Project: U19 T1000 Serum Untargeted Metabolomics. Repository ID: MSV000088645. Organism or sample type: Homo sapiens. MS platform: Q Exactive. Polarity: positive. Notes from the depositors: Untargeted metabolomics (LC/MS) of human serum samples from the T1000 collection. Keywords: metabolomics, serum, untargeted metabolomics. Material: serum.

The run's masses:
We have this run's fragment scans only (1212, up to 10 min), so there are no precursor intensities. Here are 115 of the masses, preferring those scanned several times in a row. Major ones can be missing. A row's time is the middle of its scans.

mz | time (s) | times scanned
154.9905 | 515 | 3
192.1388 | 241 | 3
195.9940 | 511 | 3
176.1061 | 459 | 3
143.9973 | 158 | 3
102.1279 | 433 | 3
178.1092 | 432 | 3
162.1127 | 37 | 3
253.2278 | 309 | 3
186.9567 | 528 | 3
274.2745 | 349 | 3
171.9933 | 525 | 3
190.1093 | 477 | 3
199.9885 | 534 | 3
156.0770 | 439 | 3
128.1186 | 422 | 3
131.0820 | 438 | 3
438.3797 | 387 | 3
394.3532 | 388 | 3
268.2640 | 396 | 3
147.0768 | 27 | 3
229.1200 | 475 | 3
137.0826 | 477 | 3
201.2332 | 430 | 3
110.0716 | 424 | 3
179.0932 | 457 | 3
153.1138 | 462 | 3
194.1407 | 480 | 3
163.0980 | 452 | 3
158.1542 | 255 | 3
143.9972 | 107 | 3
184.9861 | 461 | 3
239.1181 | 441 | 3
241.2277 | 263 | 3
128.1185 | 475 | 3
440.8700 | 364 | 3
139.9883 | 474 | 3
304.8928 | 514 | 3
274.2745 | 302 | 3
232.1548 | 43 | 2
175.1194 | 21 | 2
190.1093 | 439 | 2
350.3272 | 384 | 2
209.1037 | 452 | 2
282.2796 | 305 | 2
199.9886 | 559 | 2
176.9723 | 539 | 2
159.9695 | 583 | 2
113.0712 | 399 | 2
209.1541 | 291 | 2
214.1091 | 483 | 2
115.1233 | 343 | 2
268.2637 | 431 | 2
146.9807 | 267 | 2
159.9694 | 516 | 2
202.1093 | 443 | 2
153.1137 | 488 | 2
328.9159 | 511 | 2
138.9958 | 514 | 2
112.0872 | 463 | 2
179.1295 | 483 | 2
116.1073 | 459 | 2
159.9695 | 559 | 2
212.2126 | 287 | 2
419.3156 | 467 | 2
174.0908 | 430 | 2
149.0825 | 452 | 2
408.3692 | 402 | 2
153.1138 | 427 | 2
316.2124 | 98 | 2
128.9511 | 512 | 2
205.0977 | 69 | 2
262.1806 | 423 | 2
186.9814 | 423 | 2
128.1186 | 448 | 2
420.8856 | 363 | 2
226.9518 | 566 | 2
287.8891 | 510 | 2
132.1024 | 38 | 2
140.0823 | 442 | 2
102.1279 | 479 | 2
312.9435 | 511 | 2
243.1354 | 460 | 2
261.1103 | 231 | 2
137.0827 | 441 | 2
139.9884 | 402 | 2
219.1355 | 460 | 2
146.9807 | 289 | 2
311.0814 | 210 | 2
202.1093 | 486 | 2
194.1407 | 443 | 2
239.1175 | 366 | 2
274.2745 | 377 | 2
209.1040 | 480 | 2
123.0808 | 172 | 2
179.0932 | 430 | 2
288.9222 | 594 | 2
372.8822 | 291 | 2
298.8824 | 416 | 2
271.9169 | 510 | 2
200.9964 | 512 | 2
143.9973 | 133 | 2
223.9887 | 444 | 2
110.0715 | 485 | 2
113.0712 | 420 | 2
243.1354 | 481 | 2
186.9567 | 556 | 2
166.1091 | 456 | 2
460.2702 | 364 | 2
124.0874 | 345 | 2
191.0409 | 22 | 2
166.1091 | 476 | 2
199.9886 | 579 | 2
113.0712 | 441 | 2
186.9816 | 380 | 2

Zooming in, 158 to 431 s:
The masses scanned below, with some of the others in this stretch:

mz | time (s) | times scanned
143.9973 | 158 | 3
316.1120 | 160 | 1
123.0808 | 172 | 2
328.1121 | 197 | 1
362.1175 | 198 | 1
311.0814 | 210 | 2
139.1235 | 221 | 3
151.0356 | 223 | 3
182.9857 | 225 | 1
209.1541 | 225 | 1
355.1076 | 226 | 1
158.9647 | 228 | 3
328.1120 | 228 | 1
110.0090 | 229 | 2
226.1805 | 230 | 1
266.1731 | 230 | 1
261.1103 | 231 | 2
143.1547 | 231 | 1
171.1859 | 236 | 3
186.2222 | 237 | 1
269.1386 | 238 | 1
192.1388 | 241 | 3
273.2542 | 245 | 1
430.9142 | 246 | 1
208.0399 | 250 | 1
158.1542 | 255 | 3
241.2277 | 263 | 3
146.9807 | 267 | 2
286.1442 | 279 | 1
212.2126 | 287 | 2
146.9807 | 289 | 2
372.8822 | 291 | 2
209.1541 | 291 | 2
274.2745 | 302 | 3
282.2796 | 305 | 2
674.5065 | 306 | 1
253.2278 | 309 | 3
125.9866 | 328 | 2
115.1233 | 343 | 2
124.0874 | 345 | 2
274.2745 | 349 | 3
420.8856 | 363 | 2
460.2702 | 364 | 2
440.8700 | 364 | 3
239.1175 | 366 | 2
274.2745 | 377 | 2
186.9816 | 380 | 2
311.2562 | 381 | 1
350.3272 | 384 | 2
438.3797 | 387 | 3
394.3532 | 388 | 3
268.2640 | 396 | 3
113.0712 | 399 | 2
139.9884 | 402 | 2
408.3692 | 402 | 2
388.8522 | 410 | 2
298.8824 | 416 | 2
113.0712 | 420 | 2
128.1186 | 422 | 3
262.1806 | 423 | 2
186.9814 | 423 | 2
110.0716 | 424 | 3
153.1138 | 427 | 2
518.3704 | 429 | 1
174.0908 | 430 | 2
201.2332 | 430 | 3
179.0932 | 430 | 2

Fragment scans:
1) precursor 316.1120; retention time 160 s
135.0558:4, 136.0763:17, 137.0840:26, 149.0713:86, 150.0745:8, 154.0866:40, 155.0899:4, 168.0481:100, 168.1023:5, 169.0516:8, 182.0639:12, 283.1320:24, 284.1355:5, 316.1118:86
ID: C16H17N3O2S, [M+H]+: Omeprazole 4-desmethylthioether or an isomer (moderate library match). COc1ccc2[nH]c(SCc3[nH]cc(C)c(=O)c3C)nc2c1.
Peak assignments: 136.0763: C8H10NO+; 137.0840: C8H11NO+•; 149.0713: C8H9N2O+; 168.0481: C8H10NOS+; 283.1320: C16H17N3O2+•; 316.1118: C16H18N3O2S+ precursor

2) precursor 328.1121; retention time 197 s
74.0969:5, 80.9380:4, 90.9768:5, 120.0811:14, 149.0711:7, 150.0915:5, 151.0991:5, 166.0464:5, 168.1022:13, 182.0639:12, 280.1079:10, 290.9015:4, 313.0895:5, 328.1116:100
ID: C17H18N3O2S+; most likely C17H17N3O2S as [M+H]+. No structure assigned.
Peak assignments: 120.0811: C8H10N+; 149.0711: C8H9N2O+; 150.0915: C9H12NO+; 151.0991: C9H13NO+•; 168.1022: C9H14NO2+; 182.0639: C9H12NOS+; 280.1079: C16H14N3O2+ (loss of CH4S); 313.0895: C16H15N3O2S+•; 328.1116: C17H18N3O2S+ precursor
Structure candidates for C17H17N3O2S [M+H]+, most likely first: COc1c(C)cnc(CSc2nc(O)c3ccccc3n2)c1C 0.15; other 0.85

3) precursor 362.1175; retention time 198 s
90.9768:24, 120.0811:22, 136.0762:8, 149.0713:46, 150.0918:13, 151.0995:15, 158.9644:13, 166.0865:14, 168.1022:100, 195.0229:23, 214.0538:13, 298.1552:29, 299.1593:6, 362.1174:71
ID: Tentative: Omeprazole sulfone (C17H19N3O4S, [M+H]+), COc1ccc2[nH]c(S(=O)(=O)Cc3ncc(C)c(OC)c3C)nc2c1, or a close isomer.
Peak assignments: 120.0811: C8H10N+; 136.0762: C8H10NO+; 149.0713: C8H9N2O+; 150.0918: C9H12NO+; 151.0995: C9H13NO+•; 166.0865: C9H12NO2+; 168.1022: C9H14NO2+; 214.0538: C9H12NO3S+; 298.1552: C17H20N3O2+ (loss of O2S); 362.1174: C17H20N3O4S+ precursor

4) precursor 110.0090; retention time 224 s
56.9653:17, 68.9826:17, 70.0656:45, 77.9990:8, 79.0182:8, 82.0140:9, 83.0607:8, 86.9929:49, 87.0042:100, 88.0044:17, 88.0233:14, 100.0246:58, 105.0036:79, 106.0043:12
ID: Likely magnesium adduct ion: MgC3H4NO2+.

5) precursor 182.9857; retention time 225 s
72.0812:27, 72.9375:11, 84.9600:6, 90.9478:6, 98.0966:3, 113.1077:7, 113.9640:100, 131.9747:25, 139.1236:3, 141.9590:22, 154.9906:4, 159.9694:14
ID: Likely iron adduct ion: FeC5H7N2O2+.

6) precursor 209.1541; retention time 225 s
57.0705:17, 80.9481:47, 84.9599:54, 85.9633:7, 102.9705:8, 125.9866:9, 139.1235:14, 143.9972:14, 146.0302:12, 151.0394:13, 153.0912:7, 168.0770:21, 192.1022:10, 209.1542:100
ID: Best ion formula, uncertain: C13H21O2+. A better scan would help confirm this. Some main peaks are unassigned, so the spectrum may be mixed.

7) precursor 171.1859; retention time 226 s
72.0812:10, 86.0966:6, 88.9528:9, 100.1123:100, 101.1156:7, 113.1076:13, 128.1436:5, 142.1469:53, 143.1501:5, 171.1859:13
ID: C10H23N2+; most likely C10H22N2 as [M+H]+. No structure assigned.
Peak assignments: 72.0812: C4H10N+ (loss of C6H13N); 86.0966: C5H12N+ (loss of C5H11N); 100.1123: C6H14N+ (loss of C4H9N); 113.1076: C6H13N2+ (loss of C4H10); 128.1436: C8H18N+ (loss of C2H5N); 171.1859: C10H23N2+ precursor
Structure candidates for C10H22N2 [M+H]+, most likely first: N,N,N',N'-tetraethylethene-1,2-diamine, CCN(C=CN(CC)CC)CC 0.17; other 0.83

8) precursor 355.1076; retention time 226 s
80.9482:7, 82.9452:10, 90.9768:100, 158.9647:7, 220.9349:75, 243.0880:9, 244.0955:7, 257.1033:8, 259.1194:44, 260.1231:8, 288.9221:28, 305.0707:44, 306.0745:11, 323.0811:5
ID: Ion formula C14H19N4O5S+; adduct and structure open. A better scan would help confirm this. Some main peaks are unassigned, so the spectrum may be mixed.

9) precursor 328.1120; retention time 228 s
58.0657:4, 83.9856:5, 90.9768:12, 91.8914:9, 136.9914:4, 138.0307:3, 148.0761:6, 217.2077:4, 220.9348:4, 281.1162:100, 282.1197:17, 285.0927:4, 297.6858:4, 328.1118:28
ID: Tentative formulas, best first: C17H18N3O2S+, score 0.86. If right, neutral C17H17N3O2S, [M+H]+.

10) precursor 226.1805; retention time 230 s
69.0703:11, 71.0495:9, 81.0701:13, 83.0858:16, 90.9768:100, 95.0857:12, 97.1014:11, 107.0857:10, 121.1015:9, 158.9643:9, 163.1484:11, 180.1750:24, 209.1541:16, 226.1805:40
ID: Best ion formula, uncertain: C13H24NO2+.
Peak assignments: 69.0703: C5H9+; 71.0495: C4H7O+; 81.0701: C6H9+; 83.0858: C6H11+; 95.0857: C7H11+; 97.1014: C7H13+; 107.0857: C8H11+; 121.1015: C9H13+; 163.1484: C12H19+ (loss of CH5NO2); 180.1750: C12H22N+ (loss of CH2O2); 209.1541: C13H21O2+ (loss of NH3); 226.1805: C13H24NO2+ precursor

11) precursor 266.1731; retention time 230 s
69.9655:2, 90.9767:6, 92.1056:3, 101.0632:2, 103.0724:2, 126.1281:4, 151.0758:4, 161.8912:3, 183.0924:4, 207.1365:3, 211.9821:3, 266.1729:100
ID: Ion formula C13H25NNaO3+; adduct and structure open. Another ion of the same compound would help confirm this.

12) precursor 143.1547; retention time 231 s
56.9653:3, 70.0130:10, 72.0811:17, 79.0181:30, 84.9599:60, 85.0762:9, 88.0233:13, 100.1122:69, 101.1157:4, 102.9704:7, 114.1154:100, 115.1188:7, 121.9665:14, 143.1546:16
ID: C8H19N2+; most likely C8H18N2 as [M+H]+. No structure assigned.
Peak assignments: 72.0811: C4H10N+ (loss of C4H9N); 85.0762: C4H9N2+ (loss of C4H10); 100.1122: C6H14N+ (loss of C2H5N); 143.1546: C8H19N2+ precursor

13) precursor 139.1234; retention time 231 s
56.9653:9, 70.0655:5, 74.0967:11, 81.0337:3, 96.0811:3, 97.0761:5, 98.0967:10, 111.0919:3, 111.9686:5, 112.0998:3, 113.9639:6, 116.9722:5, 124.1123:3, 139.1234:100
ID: Best ion formula, uncertain: C8H15N2+. The call may need more than this one scan.

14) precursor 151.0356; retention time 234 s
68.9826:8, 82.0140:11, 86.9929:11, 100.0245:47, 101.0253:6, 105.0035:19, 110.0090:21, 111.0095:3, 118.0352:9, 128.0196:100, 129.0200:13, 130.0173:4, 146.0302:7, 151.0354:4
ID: Likely magnesium adduct ion: MgC5H7N2O2+.

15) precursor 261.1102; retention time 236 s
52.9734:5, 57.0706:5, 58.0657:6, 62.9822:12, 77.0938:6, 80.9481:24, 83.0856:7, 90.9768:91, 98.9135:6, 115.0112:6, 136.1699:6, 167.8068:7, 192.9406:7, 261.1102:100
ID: Reads as inorganic or metal-containing ion.

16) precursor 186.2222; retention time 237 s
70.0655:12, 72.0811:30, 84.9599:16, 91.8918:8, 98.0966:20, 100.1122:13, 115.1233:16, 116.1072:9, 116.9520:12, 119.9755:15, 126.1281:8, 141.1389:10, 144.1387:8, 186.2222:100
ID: Best ion formula, uncertain: C12H28N+.

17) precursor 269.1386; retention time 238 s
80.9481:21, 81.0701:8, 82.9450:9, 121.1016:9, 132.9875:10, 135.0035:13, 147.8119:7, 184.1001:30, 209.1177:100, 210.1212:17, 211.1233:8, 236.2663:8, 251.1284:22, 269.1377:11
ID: C14H21O5+; most likely C14H20O5 as [M+H]+. No structure assigned.
Peak assignments: 81.0701: C6H9+; 121.1016: C9H13+; 209.1177: C12H17O3+ (loss of C2H4O2); 251.1284: C14H19O4+ (loss of H2O); 269.1377: C14H21O5+ precursor
Structure candidates for C14H20O5 [M+H]+, most likely first: CCCCCc1oc(CCC(=O)O)c(C(=O)O)c1C 0.51; other 0.49

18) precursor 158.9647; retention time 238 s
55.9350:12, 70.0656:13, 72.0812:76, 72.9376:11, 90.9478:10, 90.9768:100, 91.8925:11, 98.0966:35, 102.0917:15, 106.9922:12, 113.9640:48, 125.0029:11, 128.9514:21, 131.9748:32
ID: Reads as salt cluster ion. A better scan would help confirm this.

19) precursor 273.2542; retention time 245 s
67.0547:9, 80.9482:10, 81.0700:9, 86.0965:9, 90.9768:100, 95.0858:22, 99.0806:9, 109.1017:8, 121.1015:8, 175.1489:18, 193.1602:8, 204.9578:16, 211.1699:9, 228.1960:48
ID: Losses from the precursor: C2H7N to 228.1960. Small ions: 109.1017 C8H13+, 99.0806 C6H11O+, 95.0858 C7H11+, 86.0965 C5H12N+, 81.0700 C6H9+, 67.0547 C5H7+.

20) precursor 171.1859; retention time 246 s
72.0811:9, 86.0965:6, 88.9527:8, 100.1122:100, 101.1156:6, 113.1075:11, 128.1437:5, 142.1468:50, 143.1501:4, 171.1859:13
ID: C10H23N2+; most likely C10H22N2 as [M+H]+. No structure assigned.
Peak assignments: 72.0811: C4H10N+ (loss of C6H13N); 86.0965: C5H12N+ (loss of C5H11N); 100.1122: C6H14N+ (loss of C4H9N); 113.1075: C6H13N2+ (loss of C4H10); 128.1437: C8H18N+ (loss of C2H5N); 171.1859: C10H23N2+ precursor
Structure candidates for C10H22N2 [M+H]+, most likely first: N,N,N',N'-tetraethylethene-1,2-diamine, CCN(C=CN(CC)CC)CC 0.17; other 0.83

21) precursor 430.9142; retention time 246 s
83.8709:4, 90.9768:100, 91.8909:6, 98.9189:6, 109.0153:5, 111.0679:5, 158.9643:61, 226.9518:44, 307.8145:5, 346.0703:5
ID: Reads as salt cluster ion.

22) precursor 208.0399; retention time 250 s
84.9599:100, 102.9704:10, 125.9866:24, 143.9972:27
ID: Likely calcium adduct ion: CaC7H10N3O2+.

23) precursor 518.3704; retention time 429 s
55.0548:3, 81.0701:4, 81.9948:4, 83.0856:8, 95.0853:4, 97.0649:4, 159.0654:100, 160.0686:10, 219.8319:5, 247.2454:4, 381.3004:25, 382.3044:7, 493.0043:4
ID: C27H52NO8+; most likely C27H48O8 as [M+NH4]+. No structure assigned.
Peak assignments: 83.0856: C6H11+; 159.0654: C7H11O4+; 381.3004: C23H41O4+
Structure candidates for C27H48O8 [M+NH4]+, most likely first: 2,3-diacetyloxypropyl 12-acetyloxyoctadecanoate, CCCCCCC(CCCCCCCCCCC(=O)OCC(COC(C)=O)OC(C)=O)OC(C)=O 0.45; 1,3-diacetyloxypropan-2-yl 12-acetyloxyoctadecanoate, CCCCCCC(CCCCCCCCCCC(=O)OC(COC(C)=O)COC(C)=O)OC(C)=O 0.07; CCCCCCCC(CCCCCCCCCC(=O)OCC(COC(C)=O)OC(C)=O)OC(C)=O 0.06; 2,3-diacetyloxypropyl 9-acetyloxyoctadecanoate, CCCCCCCCCC(CCCCCCCC(=O)OCC(COC(C)=O)OC(C)=O)OC(C)=O 0.04; 1,3-diacetyloxypropan-2-yl 10-acetyloxyoctadecanoate, CCCCCCCCC(CCCCCCCCC(=O)OC(COC(C)=O)COC(C)=O)OC(C)=O 0.03; other 0.35

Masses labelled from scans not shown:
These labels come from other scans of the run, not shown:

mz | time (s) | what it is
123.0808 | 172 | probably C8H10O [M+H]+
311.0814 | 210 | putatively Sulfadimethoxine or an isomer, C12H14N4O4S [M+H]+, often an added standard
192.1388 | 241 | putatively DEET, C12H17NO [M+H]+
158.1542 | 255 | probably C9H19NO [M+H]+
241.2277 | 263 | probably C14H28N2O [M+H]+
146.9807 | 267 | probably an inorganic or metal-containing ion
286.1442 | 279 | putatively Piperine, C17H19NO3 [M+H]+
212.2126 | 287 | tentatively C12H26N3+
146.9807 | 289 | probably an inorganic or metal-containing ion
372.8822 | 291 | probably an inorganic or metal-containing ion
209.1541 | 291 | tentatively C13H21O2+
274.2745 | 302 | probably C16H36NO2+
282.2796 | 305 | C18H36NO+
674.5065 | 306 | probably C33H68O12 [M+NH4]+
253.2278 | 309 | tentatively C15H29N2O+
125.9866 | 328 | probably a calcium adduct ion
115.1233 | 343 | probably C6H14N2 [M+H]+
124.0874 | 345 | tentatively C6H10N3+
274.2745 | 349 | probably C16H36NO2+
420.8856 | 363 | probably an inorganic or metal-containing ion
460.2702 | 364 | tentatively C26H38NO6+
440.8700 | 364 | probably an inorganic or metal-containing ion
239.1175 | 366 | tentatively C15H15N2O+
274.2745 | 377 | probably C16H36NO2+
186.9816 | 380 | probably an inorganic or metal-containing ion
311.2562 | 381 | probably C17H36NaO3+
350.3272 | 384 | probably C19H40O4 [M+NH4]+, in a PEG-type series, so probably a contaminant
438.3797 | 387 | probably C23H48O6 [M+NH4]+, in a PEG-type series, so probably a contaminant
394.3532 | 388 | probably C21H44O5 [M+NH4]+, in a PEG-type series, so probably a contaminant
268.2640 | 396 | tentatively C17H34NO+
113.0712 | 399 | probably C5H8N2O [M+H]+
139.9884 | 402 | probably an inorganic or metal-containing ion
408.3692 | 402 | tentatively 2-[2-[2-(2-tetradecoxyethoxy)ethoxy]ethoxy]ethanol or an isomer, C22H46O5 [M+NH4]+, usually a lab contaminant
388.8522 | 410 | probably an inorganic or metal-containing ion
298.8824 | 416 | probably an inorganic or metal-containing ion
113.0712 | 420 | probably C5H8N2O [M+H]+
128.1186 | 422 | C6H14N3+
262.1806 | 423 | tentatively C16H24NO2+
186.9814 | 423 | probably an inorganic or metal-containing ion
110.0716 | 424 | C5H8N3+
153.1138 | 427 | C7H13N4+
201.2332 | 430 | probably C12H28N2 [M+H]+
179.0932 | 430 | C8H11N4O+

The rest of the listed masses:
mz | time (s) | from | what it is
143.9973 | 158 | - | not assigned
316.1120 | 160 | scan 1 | tentatively Omeprazole 4-desmethylthioether or an isomer, C16H17N3O2S [M+H]+
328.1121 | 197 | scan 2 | probably C17H17N3O2S [M+H]+
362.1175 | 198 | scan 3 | tentatively Omeprazole sulfone or an isomer, C17H19N3O4S [M+H]+
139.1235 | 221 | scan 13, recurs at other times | tentatively C8H15N2+ (perhaps background, or a peak's tail)
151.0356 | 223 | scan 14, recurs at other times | probably a magnesium adduct ion (perhaps background, or a peak's tail)
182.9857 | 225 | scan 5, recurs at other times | probably an iron adduct ion (perhaps background, or a peak's tail)
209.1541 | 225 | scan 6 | tentatively C13H21O2+ (the spectrum may be mixed)
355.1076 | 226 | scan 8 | probably C14H19N4O5S+ (the spectrum may be mixed)
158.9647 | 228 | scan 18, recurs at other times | probably a salt cluster ion (perhaps background, or a peak's tail)
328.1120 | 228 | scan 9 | not assigned
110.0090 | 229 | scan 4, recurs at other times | probably a magnesium adduct ion (perhaps background, or a peak's tail)
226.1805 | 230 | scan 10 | tentatively C13H24NO2+
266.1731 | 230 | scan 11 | probably C13H25NNaO3+
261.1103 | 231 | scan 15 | probably an inorganic or metal-containing ion
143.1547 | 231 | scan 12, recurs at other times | probably C8H18N2 [M+H]+ (perhaps background, or a peak's tail)
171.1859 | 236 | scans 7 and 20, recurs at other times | probably C10H22N2 [M+H]+ (perhaps background, or a peak's tail)
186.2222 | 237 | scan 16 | tentatively C12H28N+
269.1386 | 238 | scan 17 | probably C14H20O5 [M+H]+
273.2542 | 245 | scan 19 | not assigned
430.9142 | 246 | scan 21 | probably a salt cluster ion
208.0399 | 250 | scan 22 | probably a calcium adduct ion
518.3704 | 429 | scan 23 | probably C27H48O8 [M+NH4]+
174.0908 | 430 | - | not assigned